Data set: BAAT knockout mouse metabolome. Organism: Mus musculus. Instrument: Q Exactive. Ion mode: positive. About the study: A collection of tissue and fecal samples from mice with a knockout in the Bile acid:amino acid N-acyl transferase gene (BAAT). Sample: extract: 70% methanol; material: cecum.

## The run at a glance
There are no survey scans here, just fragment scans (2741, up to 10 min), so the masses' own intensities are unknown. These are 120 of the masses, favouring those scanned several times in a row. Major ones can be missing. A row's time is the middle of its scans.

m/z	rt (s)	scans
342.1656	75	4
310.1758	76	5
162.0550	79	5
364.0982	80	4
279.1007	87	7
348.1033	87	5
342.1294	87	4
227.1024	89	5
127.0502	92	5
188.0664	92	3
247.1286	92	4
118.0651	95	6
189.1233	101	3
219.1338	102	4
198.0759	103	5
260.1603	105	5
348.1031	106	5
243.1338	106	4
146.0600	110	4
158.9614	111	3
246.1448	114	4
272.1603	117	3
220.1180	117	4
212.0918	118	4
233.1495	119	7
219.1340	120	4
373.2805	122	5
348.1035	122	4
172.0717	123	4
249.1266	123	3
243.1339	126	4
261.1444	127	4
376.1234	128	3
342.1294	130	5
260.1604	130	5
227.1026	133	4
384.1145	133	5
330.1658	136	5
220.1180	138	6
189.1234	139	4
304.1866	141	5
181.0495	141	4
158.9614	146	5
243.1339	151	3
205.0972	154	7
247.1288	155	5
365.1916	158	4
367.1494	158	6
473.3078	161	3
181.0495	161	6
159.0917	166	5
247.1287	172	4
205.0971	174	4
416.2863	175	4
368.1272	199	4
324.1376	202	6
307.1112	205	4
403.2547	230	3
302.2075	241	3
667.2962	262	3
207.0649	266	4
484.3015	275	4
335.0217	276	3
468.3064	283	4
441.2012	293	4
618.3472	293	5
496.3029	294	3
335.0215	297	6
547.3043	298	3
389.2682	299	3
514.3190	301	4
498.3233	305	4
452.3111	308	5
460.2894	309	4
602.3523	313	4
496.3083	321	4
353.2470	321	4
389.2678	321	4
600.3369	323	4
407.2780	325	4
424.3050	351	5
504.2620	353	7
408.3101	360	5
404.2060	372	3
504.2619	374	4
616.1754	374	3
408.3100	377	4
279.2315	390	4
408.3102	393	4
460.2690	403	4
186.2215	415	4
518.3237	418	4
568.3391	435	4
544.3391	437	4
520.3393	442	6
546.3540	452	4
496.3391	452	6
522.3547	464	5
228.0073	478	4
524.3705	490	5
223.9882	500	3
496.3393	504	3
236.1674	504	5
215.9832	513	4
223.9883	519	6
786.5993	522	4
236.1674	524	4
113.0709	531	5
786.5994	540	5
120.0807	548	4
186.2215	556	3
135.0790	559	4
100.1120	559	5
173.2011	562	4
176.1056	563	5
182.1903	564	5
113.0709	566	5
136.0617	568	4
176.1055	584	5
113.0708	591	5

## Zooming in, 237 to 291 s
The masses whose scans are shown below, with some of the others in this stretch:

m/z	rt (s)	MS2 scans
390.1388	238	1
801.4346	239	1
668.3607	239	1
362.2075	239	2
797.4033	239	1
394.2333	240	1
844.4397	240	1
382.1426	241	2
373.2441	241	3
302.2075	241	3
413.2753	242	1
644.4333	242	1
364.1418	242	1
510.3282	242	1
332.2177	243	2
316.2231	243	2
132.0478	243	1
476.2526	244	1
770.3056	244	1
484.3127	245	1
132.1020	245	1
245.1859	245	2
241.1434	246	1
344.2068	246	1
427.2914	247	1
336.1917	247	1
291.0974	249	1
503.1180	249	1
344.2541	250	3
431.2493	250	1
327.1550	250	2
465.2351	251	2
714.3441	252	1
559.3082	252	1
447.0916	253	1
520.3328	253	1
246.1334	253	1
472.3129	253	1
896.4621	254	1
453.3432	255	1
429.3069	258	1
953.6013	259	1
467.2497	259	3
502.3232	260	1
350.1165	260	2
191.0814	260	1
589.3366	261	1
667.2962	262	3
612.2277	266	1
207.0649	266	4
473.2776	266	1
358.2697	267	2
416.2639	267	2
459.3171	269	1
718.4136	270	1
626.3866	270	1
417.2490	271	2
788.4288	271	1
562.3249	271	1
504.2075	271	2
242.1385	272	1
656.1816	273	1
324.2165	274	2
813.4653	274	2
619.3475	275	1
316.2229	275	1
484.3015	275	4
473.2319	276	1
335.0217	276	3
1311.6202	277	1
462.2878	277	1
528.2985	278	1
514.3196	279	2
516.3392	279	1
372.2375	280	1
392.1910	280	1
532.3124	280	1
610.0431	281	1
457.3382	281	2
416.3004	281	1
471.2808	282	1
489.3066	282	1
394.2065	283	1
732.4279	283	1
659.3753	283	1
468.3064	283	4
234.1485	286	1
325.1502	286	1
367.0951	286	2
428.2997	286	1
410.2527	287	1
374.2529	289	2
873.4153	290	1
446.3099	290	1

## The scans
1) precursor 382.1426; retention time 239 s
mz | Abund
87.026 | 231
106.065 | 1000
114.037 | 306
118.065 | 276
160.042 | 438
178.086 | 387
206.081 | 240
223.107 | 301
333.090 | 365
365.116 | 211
Ion C17H24N3O5S+, likely [M+H]+ of C17H23N3O5S; structure open. Likely class: Carboxylic acids and derivatives.
Peak formulas, by exact mass: 87.026: C4H7S+; 106.065: C7H8N+; 114.037: C5H8NS+; 118.065: C8H8N+; 160.042: C6H10NO2S+; 178.086: C10H12NO2+; 206.081: C11H12NO3+; 223.107: C11H15N2O3+; 333.090: C16H17N2O4S+; 365.116: C17H21N2O5S+ loss of NH3
Structure candidates for C17H23N3O5S [M+H]+, most likely first: COC(=O)C(NC(=O)C(N)c1ccccc1)C1NC(C(=O)O)C(C)(C)S1 (in silico) 0.14; something else 0.86

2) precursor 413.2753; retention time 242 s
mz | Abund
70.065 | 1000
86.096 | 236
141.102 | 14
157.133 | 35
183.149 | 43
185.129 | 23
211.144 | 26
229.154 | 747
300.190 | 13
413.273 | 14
Ion C20H37N4O5+, likely [M+H]+ of C20H36N4O5; structure open. Likely class: Polypeptides.
Peak formulas, by exact mass: 70.065: C4H8N+; 86.096: C5H12N+; 183.149: C10H19N2O+; 229.154: C11H21N2O3+; 413.273: C20H37N4O5+ (precursor)

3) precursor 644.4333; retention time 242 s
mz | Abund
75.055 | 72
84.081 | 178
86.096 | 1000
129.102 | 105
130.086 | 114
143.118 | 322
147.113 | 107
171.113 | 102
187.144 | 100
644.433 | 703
Ion C30H58N7O8+, likely [M+H]+ of C30H57N7O8; structure open. Likely class: Carboxylic acids and derivatives.
Peak formulas, by exact mass: 75.055: C2H7N2O+; 84.081: C5H10N+; 86.096: C5H12N+; 129.102: C6H13N2O+; 130.086: C6H12NO2+; 143.118: C7H15N2O+; 147.113: C6H15N2O2+; 171.113: C8H15N2O2+; 187.144: C9H19N2O2+; 644.433: C30H58N7O8+ (precursor)

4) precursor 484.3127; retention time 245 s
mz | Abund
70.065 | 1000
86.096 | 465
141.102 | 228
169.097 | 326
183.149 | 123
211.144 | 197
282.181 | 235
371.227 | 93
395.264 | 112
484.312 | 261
Ion C23H42N5O6+, likely [M+H]+ of C23H41N5O6; structure open.
Peak formulas, by exact mass: 70.065: C4H8N+; 86.096: C5H12N+; 141.102: C7H13N2O+; 169.097: C8H13N2O2+; 183.149: C10H19N2O+; 211.144: C11H19N2O2+; 282.181: C14H24N3O3+; 371.227: C17H31N4O5+; 395.264: C20H35N4O4+ loss of C3H7NO2; 484.312: C23H42N5O6+ (precursor)
Structure candidates for C23H41N5O6 [M+H]+, most likely first: CCC(C)C(N)C(=O)N1CCCC1C(=O)NC(C)C(=O)NC(C(=O)NC(C)C(=O)O)C(C)CC (in silico) 0.09; CCC(C)C(NC(=O)C(C)NC(=O)C1CCCN1C(=O)C(N)CC(C)C)C(=O)NC(C)C(=O)O (in silico) 0.03; something else 0.88

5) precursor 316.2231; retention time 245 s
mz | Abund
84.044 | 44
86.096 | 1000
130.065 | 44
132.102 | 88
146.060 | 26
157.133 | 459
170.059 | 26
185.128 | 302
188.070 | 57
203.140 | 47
Ion C15H30N3O4+, likely [M+H]+ of C15H29N3O4; structure open.
Peak formulas, by exact mass: 84.044: C4H6NO+; 86.096: C5H12N+; 130.065: C9H8N+; 132.102: C6H14NO2+; 157.133: C8H17N2O+; 185.128: C9H17N2O2+; 203.140: C9H19N2O3+
Structure candidates for C15H29N3O4 [M+H]+, most likely first: Leu-Ala-Leu, CC(C)CC(N)C(=O)NC(C)C(=O)NC(CC(C)C)C(=O)O 0.13; something else 0.87

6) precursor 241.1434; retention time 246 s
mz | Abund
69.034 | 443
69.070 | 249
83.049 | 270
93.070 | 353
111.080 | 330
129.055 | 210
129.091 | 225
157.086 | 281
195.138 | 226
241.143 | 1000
Ion C13H21O4+, likely [M+H]+ of C13H20O4; structure open.
Peak formulas, by exact mass: 69.034: C4H5O+; 69.070: C5H9+; 83.049: C5H7O+; 93.070: C7H9+; 111.080: C7H11O+; 129.055: C6H9O3+; 129.091: C7H13O2+; 157.086: C8H13O3+ loss of C5H8O; 195.138: C12H19O2+ loss of CH2O2; 241.143: C13H21O4+ (precursor)

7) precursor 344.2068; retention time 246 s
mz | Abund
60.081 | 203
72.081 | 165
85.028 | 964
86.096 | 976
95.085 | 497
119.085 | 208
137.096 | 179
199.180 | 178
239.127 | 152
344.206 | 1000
[M+H]+ of CAR 10:2;O2, C17H29NO6 (rule-based lipid annotation). Only the carbons, unsaturation and extra oxygens of the chain are known.
Peak formulas, by exact mass: 60.081: C3H10N+; 72.081: C4H10N+; 85.028: C4H5O2+; 86.096: C5H12N+; 95.085: C7H11+; 119.085: C9H11+; 137.096: C9H13O+; 239.127: C13H19O4+; 344.206: C17H30NO6+ (precursor)

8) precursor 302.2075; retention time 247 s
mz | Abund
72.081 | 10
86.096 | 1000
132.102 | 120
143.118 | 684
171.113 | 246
Ion C14H28N3O4+, likely [M+H]+ of C14H27N3O4; structure open.
Peak formulas, by exact mass: 86.096: C5H12N+; 132.102: C6H14NO2+; 143.118: C7H15N2O+; 171.113: C8H15N2O2+
Structure candidates for C14H27N3O4 [M+H]+, most likely first: Gly-Ile-Ile, CCC(C)C(NC(=O)C(NC(=O)CN)C(C)CC)C(=O)O 0.17; Gly-Leu-Ile, CCC(C)C(NC(=O)C(CC(C)C)NC(=O)CN)C(=O)O 0.05; Gly-Ile-Leu, CCC(C)C(NC(=O)CN)C(=O)NC(CC(C)C)C(=O)O 0.04; something else 0.74

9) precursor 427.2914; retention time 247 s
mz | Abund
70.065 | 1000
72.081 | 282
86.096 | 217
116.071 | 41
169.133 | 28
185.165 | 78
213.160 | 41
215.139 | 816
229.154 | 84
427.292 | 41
Ion C21H39N4O5+, likely [M+H]+ of C21H38N4O5; structure open. Likely class: Polypeptides.
Peak formulas, by exact mass: 70.065: C4H8N+; 72.081: C4H10N+; 86.096: C5H12N+; 116.071: C5H10NO2+; 185.165: C10H21N2O+; 213.160: C11H21N2O2+; 215.139: C10H19N2O3+; 229.154: C11H21N2O3+; 427.292: C21H39N4O5+ (precursor)
Structure candidates for C21H38N4O5 [M+H]+, most likely first: CC(C)CC(NC(=O)C(N)C(C)C)C(=O)N1CCCC1C(=O)NC(C(=O)O)C(C)C 0.15; CCC(C)C(NC(=O)C(N)C(C)C)C(=O)N1CCCC1C(=O)NC(C(=O)O)C(C)C (in silico) 0.07; something else 0.78

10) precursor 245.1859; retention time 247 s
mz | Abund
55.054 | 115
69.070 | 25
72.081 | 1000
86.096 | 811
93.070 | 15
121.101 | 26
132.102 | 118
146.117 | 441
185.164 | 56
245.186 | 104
Ion C12H25N2O3+, likely [M+H]+ of C12H24N2O3; structure open. Likely class: Carboxylic acids and derivatives.
Peak formulas, by exact mass: 55.054: C4H7+; 72.081: C4H10N+; 86.096: C5H12N+; 132.102: C6H14NO2+; 146.117: C7H16NO2+ loss of C5H9NO; 185.164: C10H21N2O+ loss of C2H4O2; 245.186: C12H25N2O3+ (precursor)

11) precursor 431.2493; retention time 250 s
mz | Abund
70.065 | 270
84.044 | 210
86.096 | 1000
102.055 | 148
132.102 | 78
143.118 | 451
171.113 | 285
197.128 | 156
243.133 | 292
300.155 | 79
Ion C19H35N4O7+, likely [M+H]+ of C19H34N4O7; structure open. Likely class: Polypeptides.
Peak formulas, by exact mass: 70.065: C4H8N+; 84.044: C4H6NO+; 86.096: C5H12N+; 102.055: C4H8NO2+; 132.102: C6H14NO2+; 143.118: C7H15N2O+; 171.113: C8H15N2O2+; 197.128: C10H17N2O2+; 243.133: C11H19N2O4+; 300.155: C13H22N3O5+

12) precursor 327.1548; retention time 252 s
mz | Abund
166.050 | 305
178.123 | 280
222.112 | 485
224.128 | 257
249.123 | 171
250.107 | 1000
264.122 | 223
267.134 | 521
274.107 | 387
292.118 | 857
Ion C15H23N2O6+, likely [M+H]+ of C15H22N2O6; structure open.
Peak formulas, by exact mass: 166.050: C8H8NO3+; 178.123: C11H16NO+; 222.112: C12H16NO3+; 224.128: C12H18NO3+; 249.123: C13H17N2O3+ loss of C2H6O3; 250.107: C13H16NO4+ loss of C2H7NO2; 264.122: C14H18NO4+ loss of CH5NO2; 267.134: C13H19N2O4+ loss of C2H4O2; 274.107: C15H16NO4+ loss of 2 H2O + NH3; 292.118: C15H18NO5+ loss of H2O + NH3

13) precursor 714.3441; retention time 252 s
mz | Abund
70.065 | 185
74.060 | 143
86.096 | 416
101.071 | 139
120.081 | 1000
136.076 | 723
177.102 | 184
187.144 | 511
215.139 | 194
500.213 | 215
Ion C34H48N7O10+, likely [M+H]+ of C34H47N7O10; structure open. Likely class: Polypeptides.
Peak formulas, by exact mass: 70.065: C4H8N+; 74.060: C3H8NO+; 86.096: C5H12N+; 101.071: C4H9N2O+; 120.081: C8H10N+; 136.076: C8H10NO+; 177.102: C10H13N2O+; 187.144: C9H19N2O2+; 215.139: C10H19N2O3+; 500.213: C24H30N5O7+
Structure candidates for C34H47N7O10 [M+H]+, most likely first: CC(C)CC(NC(=O)C(N)C(C)O)C(=O)NC(Cc1ccc(O)cc1)C(=O)NCC(=O)NC(Cc1ccccc1)C(=O)NC(CC(N)=O)C(=O)O (in silico) 0.17; something else 0.83

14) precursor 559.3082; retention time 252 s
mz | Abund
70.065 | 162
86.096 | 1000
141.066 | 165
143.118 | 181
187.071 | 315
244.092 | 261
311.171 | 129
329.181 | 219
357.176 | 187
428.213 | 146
Ion C24H43N6O9+, likely [M+H]+ of C24H42N6O9; structure open.
Peak formulas, by exact mass: 70.065: C4H8N+; 86.096: C5H12N+; 141.066: C6H9N2O2+; 143.118: C7H15N2O+; 187.071: C7H11N2O4+; 244.092: C9H14N3O5+; 357.176: C15H25N4O6+; 428.213: C18H30N5O7+

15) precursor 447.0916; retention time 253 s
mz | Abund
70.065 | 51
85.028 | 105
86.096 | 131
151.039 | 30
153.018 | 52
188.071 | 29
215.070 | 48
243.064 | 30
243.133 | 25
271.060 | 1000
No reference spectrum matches. No formula scored well. Precursor loses C6H8O6 to 271.060. Fragments with one fitting formula: 86.096 C5H12N+, 85.028 C4H5O2+, 70.065 C4H8N+.

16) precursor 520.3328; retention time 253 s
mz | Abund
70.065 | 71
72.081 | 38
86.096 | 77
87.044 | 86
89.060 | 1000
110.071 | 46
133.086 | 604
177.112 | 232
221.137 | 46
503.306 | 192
Composition C22H50NO12+; not identified further. Likely class: Organooxygen compounds.
Peak formulas, by exact mass: 87.044: C4H7O2+; 89.060: C4H9O2+; 133.086: C6H13O3+; 177.112: C8H17O4+; 221.137: C10H21O5+; 503.306: C22H47O12+ loss of NH3

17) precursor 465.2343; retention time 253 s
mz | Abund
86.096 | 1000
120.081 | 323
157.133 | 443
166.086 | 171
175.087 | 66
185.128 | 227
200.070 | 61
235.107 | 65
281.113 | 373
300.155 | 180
Ion C22H33N4O7+, likely [M+H]+ of C22H32N4O7; structure open. Likely class: Polypeptides.
Peak formulas, by exact mass: 86.096: C5H12N+; 120.081: C8H10N+; 157.133: C8H17N2O+; 166.086: C9H12NO2+; 175.087: C10H11N2O+; 185.128: C9H17N2O2+; 200.070: C12H10NO2+; 235.107: C12H15N2O3+; 281.113: C13H17N2O5+; 300.155: C13H22N3O5+
Structure candidates for C22H32N4O7 [M+H]+, most likely first: CC(C)CC(NC(=O)C(C)N)C(=O)NC(CC(=O)O)C(=O)NC(Cc1ccccc1)C(=O)O (in silico) 0.14; CCC(C)C(NC(=O)C(C)N)C(=O)NC(CC(=O)O)C(=O)NC(Cc1ccccc1)C(=O)O (in silico) 0.03; something else 0.83

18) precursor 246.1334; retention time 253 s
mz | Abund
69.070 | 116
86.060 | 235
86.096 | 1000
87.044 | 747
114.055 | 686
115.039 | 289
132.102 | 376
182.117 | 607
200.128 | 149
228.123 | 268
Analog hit: 2-(3-carboxypropanoylamino)-3-methylpentanoic acid | CCC(C)C(NC(=O)CCC(=O)O)C(=O)O | [M+H]+ | delta +14.0157 | +CH2. Formula C11H19NO5, [M+H]+. Reads as one more CH2 (methylated form or homolog). The formula is firmer than the structure.
Peak formulas, by exact mass: 69.070: C5H9+; 86.060: C4H8NO+; 86.096: C5H12N+; 87.044: C4H7O2+; 114.055: C5H8NO2+; 115.039: C5H7O3+; 132.102: C6H14NO2+; 182.117: C10H16NO2+ loss of CH2O2 + H2O; 200.128: C10H18NO3+ loss of CH2O2; 228.123: C11H18NO4+ loss of H2O

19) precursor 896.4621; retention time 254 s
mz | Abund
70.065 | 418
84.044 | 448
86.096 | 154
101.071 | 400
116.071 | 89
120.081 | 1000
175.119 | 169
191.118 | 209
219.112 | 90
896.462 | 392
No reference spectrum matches. No formula scored well. Fragments with one fitting formula: 120.081 C8H10N+, 116.071 C5H10NO2+, 101.071 C4H9N2O+, 86.096 C5H12N+, 84.044 C4H6NO+, 70.065 C4H8N+. Possible markers: 120.081 (phenylalanine immonium), 86.096 (leucine or isoleucine immonium), 84.044 (glutamate or glutamine fragment).

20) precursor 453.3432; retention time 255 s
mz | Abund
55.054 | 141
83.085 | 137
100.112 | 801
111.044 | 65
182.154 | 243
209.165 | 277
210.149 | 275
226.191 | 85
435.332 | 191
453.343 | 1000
Composition C24H45N4O4+; not identified further. Likely class: Lactams.
Peak formulas, by exact mass: 55.054: C4H7+; 83.085: C6H11+; 100.112: C6H14N+; 111.044: C6H7O2+; 182.154: C11H20NO+; 209.165: C12H21N2O+; 210.149: C12H20NO2+; 226.191: C12H24N3O+; 435.332: C24H43N4O3+ loss of H2O; 453.343: C24H45N4O4+ (precursor)

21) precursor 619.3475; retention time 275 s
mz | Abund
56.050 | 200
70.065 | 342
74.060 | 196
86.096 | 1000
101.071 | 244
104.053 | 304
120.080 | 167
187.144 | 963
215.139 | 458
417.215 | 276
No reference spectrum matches. Tentative formulas, best first: C27H51N6O8S+, score 0.30. Fragments with one fitting formula: 120.080 C8H10N+, 101.071 C4H9N2O+, 86.096 C5H12N+, 74.060 C3H8NO+, 70.065 C4H8N+, 56.050 C3H6N+. Possible markers: 120.080 (phenylalanine immonium), 86.096 (leucine or isoleucine immonium), 70.065 (proline immonium).

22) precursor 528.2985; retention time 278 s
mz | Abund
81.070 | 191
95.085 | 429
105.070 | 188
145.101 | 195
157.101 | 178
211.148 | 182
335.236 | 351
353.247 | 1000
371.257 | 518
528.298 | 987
Ion C27H46NO7S+, likely [M+H]+ of C27H45NO7S; structure open. Likely class: Steroids and steroid derivatives.
Peak formulas, by exact mass: 81.070: C6H9+; 95.085: C7H11+; 105.070: C8H9+; 145.101: C11H13+; 157.101: C12H13+; 211.148: C16H19+; 335.236: C24H31O+; 353.247: C24H33O2+; 371.257: C24H35O3+; 528.298: C27H46NO7S+ (precursor)

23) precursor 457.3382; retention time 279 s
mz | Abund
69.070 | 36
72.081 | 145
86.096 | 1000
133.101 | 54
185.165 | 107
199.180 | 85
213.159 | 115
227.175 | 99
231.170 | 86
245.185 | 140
Ion C23H45N4O5+, likely [M+H]+ of C23H44N4O5; structure open.
Peak formulas, by exact mass: 72.081: C4H10N+; 86.096: C5H12N+; 133.101: C10H13+; 185.165: C10H21N2O+; 199.180: C11H23N2O+; 213.159: C11H21N2O2+; 227.175: C12H23N2O2+; 231.170: C11H23N2O3+; 245.185: C12H25N2O3+

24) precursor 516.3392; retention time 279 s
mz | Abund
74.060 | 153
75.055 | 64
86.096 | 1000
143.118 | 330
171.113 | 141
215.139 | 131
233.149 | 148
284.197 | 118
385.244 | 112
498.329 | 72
Ion C24H46N5O7+, likely [M+H]+ of C24H45N5O7; structure open. Likely class: Carboxylic acids and derivatives.
Peak formulas, by exact mass: 74.060: C3H8NO+; 75.055: C2H7N2O+; 86.096: C5H12N+; 143.118: C7H15N2O+; 171.113: C8H15N2O2+; 215.139: C10H19N2O3+; 233.149: C10H21N2O4+; 284.197: C14H26N3O3+; 385.244: C18H33N4O5+; 498.329: C24H44N5O6+ loss of H2O

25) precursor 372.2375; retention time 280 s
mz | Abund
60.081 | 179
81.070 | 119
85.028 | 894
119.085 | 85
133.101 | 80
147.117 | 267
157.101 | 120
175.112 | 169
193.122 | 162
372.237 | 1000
Level 3: CAR 12:2;O2 | C19H33NO6 | [M+H]+. Only the carbons, unsaturation and extra oxygens of the chain are known.
Peak formulas, by exact mass: 60.081: C3H10N+; 81.070: C6H9+; 85.028: C4H5O2+; 119.085: C9H11+; 133.101: C10H13+; 147.117: C11H15+; 157.101: C12H13+; 175.112: C12H15O+; 193.122: C12H17O2+; 372.237: C19H34NO6+ (precursor)

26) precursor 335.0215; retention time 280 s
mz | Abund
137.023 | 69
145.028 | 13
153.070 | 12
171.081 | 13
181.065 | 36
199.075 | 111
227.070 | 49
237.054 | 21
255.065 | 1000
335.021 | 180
Composition C15H11O7S+; not identified further. Likely class: Isoflavonoids.
Peak formulas, by exact mass: 137.023: C7H5O3+; 199.075: C13H11O2+; 227.070: C14H11O3+; 255.065: C15H11O4+ loss of SO3; 335.021: C15H11O7S+ (precursor)

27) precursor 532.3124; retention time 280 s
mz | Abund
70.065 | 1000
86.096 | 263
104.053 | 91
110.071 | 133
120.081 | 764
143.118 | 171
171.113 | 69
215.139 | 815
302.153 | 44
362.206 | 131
Ion C27H42N5O6+, likely [M+H]+ of C27H41N5O6; structure open. Likely class: Polypeptides.
Peak formulas, by exact mass: 70.065: C4H8N+; 86.096: C5H12N+; 110.071: C5H8N3+; 120.081: C8H10N+; 143.118: C7H15N2O+; 171.113: C8H15N2O2+; 215.139: C10H19N2O3+; 362.206: C19H28N3O4+
Structure candidates for C27H41N5O6 [M+H]+, most likely first: CCC(C)C(NC(=O)CN)C(=O)NC(Cc1ccccc1)C(=O)N1CCCC1C(=O)NC(C(=O)O)C(C)C (in silico) 0.18; something else 0.82

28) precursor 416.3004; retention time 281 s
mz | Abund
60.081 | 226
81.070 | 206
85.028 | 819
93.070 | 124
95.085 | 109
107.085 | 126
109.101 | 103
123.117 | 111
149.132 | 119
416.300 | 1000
Level 3: CAR 15:1;O2 | C22H41NO6 | [M+H]+. Only the carbons, unsaturation and extra oxygens of the chain are known.
Peak formulas, by exact mass: 60.081: C3H10N+; 81.070: C6H9+; 85.028: C4H5O2+; 93.070: C7H9+; 95.085: C7H11+; 107.085: C8H11+; 109.101: C8H13+; 123.117: C9H15+; 149.132: C11H17+; 416.300: C22H42NO6+ (precursor)

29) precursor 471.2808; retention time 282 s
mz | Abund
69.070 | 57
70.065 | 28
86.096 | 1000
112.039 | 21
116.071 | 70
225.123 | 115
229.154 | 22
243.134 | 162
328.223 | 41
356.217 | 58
Ion C22H39N4O7+, likely [M+H]+ of C22H38N4O7; structure open.
Peak formulas, by exact mass: 69.070: C5H9+; 86.096: C5H12N+; 116.071: C5H10NO2+; 225.123: C11H17N2O3+; 243.134: C11H19N2O4+; 328.223: C16H30N3O4+; 356.217: C17H30N3O5+

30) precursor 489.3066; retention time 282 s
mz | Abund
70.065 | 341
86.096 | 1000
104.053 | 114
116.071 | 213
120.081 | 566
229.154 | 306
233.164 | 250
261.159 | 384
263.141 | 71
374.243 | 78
Ion C26H41N4O5+, likely [M+H]+ of C26H40N4O5; structure open. Likely class: Polypeptides.
Peak formulas, by exact mass: 70.065: C4H8N+; 86.096: C5H12N+; 116.071: C5H10NO2+; 120.081: C8H10N+; 229.154: C11H21N2O3+; 233.164: C14H21N2O+; 261.159: C15H21N2O2+; 374.243: C21H32N3O3+
Structure candidates for C26H40N4O5 [M+H]+, most likely first: CCC(C)C(N)C(=O)NC(Cc1ccccc1)C(=O)NC(C(=O)N1CCCC1C(=O)O)C(C)CC (in silico) 0.09; CCC(C)C(N)C(=O)NC(Cc1ccccc1)C(=O)NC(CC(C)C)C(=O)N1CCCC1C(=O)O (in silico) 0.03; CCC(C)C(NC(=O)C(Cc1ccccc1)NC(=O)C(N)CC(C)C)C(=O)N1CCCC1C(=O)O (in silico) 0.03; something else 0.85

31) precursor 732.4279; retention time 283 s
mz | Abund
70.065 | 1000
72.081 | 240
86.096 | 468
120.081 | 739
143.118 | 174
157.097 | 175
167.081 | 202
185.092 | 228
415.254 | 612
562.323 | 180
Ion C36H58N7O9+, likely [M+H]+ of C36H57N7O9; structure open.
Peak formulas, by exact mass: 70.065: C4H8N+; 72.081: C4H10N+; 86.096: C5H12N+; 120.081: C8H10N+; 143.118: C7H15N2O+; 157.097: C7H13N2O2+; 167.081: C8H11N2O2+; 185.092: C8H13N2O3+; 415.254: C19H35N4O6+; 562.323: C28H44N5O7+

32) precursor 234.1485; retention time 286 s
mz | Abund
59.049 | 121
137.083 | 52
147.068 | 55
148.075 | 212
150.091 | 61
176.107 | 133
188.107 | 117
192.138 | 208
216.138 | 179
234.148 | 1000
Composition C14H20NO2+; not identified further.
Peak formulas, by exact mass: 59.049: C3H7O+; 137.083: C8H11NO+•; 147.068: C9H9NO+•; 148.075: C9H10NO+ loss of C5H10O; 150.091: C9H12NO+ loss of C5H8O; 176.107: C11H14NO+ loss of C3H6O; 188.107: C12H14NO+ loss of C2H6O; 192.138: C12H18NO+ loss of C2H2O; 216.138: C14H18NO+ loss of H2O; 234.148: C14H20NO2+ (precursor)

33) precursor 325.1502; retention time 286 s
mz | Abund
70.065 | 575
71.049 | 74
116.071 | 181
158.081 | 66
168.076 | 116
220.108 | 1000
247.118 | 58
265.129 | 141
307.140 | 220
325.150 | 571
Ion C14H21N4O5+, likely [M+H]+ of C14H20N4O5; structure open. Likely class: Carboxylic acids and derivatives.
Peak formulas, by exact mass: 70.065: C4H8N+; 71.049: C4H7O+; 116.071: C5H10NO2+; 158.081: C7H12NO3+; 168.076: C7H10N3O2+; 220.108: C11H14N3O2+; 247.118: C12H15N4O2+ loss of C2H6O3; 265.129: C12H17N4O3+ loss of C2H4O2; 307.140: C14H19N4O4+ loss of H2O; 325.150: C14H21N4O5+ (precursor)

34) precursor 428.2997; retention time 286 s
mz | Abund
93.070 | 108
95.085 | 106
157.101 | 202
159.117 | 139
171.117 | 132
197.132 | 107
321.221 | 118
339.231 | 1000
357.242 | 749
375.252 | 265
Ion C23H42NO6+, likely [M+NH4]+ of C23H38O6; structure open.
Peak formulas, by exact mass: 93.070: C7H9+; 95.085: C7H11+; 157.101: C12H13+; 159.117: C12H15+; 171.117: C13H15+; 197.132: C15H17+; 339.231: C23H31O2+; 357.242: C23H33O3+; 375.252: C23H35O4+ loss of 2 H2O + NH3

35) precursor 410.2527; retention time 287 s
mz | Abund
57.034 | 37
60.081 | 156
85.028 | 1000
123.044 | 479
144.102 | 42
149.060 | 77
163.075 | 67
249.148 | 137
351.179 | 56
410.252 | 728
Fragments are those of a acylcarnitine. Mass fits CAR 15:4;O2, C22H35NO6, as [M+H]+.
Peak formulas, by exact mass: 60.081: C3H10N+; 85.028: C4H5O2+; 123.044: C7H7O2+; 144.102: C7H14NO2+; 149.060: C9H9O2+; 163.075: C10H11O2+; 249.148: C15H21O3+; 351.179: C19H27O6+ loss of C3H9N; 410.252: C22H36NO6+ (precursor)

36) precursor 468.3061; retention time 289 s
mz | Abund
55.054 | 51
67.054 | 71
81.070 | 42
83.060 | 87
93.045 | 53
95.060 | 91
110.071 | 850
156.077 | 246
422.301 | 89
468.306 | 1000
Ion C24H42N3O6+, likely [M+H]+ of C24H41N3O6; structure open.
Peak formulas, by exact mass: 55.054: C4H7+; 67.054: C5H7+; 81.070: C6H9+; 83.060: C4H7N2+; 93.045: C5H5N2+; 95.060: C5H7N2+; 110.071: C5H8N3+; 156.077: C6H10N3O2+; 422.301: C23H40N3O4+ loss of CH2O2; 468.306: C24H42N3O6+ (precursor)

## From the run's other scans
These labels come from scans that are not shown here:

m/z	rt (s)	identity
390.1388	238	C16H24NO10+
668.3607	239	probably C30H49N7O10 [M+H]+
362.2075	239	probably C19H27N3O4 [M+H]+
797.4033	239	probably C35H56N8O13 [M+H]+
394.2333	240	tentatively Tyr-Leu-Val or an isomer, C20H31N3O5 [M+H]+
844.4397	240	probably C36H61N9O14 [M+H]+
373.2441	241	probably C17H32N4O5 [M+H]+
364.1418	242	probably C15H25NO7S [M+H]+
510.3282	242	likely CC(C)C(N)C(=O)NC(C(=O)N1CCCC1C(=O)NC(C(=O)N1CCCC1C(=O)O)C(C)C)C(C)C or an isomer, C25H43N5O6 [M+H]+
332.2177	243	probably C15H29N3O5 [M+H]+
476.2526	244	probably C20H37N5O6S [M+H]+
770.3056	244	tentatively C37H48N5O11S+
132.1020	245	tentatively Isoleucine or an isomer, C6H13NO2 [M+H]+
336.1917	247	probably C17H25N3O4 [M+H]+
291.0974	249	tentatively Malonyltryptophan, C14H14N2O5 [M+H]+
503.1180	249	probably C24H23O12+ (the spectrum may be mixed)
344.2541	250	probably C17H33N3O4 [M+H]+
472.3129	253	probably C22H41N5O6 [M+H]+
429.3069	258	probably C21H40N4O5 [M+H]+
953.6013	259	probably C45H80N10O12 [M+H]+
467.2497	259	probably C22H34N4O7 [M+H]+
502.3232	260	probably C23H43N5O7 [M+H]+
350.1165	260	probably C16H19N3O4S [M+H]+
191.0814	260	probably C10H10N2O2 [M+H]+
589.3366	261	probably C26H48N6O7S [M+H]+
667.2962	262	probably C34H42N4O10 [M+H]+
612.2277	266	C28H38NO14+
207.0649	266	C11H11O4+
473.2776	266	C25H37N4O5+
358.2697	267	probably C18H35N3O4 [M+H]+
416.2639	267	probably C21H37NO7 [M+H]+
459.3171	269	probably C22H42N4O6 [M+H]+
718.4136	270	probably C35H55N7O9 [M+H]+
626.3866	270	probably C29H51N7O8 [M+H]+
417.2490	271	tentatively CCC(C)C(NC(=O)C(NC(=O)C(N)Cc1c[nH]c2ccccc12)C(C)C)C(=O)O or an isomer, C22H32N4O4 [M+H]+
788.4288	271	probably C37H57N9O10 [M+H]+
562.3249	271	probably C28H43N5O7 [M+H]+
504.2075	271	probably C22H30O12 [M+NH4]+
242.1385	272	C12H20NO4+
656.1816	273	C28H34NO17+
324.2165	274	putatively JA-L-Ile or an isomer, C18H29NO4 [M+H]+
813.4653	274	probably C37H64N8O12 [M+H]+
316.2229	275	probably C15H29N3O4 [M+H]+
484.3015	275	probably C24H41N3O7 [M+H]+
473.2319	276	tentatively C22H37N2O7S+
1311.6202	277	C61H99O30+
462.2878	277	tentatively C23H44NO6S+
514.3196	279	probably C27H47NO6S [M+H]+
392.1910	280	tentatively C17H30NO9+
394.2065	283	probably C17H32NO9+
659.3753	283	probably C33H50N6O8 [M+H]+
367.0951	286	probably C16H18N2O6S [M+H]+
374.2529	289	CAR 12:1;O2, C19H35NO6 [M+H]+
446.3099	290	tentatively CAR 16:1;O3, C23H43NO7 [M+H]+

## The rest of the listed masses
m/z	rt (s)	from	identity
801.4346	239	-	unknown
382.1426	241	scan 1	probably C17H23N3O5S [M+H]+
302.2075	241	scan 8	probably C14H27N3O4 [M+H]+
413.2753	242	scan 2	probably C20H36N4O5 [M+H]+
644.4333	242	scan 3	probably C30H57N7O8 [M+H]+
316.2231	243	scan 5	probably C15H29N3O4 [M+H]+
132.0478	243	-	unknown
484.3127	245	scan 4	probably C23H41N5O6 [M+H]+
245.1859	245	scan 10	probably C12H24N2O3 [M+H]+
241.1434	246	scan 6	probably C13H20O4 [M+H]+
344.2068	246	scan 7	CAR 10:2;O2, C17H29NO6 [M+H]+
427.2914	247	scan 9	probably C21H38N4O5 [M+H]+
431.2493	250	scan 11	probably C19H34N4O7 [M+H]+
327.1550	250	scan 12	probably C15H22N2O6 [M+H]+
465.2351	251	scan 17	probably C22H32N4O7 [M+H]+
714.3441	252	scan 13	probably C34H47N7O10 [M+H]+
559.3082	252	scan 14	probably C24H42N6O9 [M+H]+
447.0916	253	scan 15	unknown
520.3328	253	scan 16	C22H50NO12+
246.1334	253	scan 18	probably C11H19NO5 [M+H]+
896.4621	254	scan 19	unknown
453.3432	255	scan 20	C24H45N4O4+
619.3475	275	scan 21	unknown
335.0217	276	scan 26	C15H11O7S+
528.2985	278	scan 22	probably C27H45NO7S [M+H]+
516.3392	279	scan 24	probably C24H45N5O7 [M+H]+
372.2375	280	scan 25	CAR 12:2;O2, C19H33NO6 [M+H]+
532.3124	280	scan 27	probably C27H41N5O6 [M+H]+
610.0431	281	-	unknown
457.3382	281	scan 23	probably C23H44N4O5 [M+H]+
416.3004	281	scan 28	CAR 15:1;O2, C22H41NO6 [M+H]+
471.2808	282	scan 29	probably C22H38N4O7 [M+H]+
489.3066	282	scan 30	probably C26H40N4O5 [M+H]+
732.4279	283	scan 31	probably C36H57N7O9 [M+H]+
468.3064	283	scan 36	probably C24H41N3O6 [M+H]+
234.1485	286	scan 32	C14H20NO2+
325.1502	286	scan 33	probably C14H20N4O5 [M+H]+
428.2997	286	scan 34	probably C23H38O6 [M+NH4]+
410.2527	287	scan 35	CAR 15:4;O2, C22H35NO6 [M+H]+
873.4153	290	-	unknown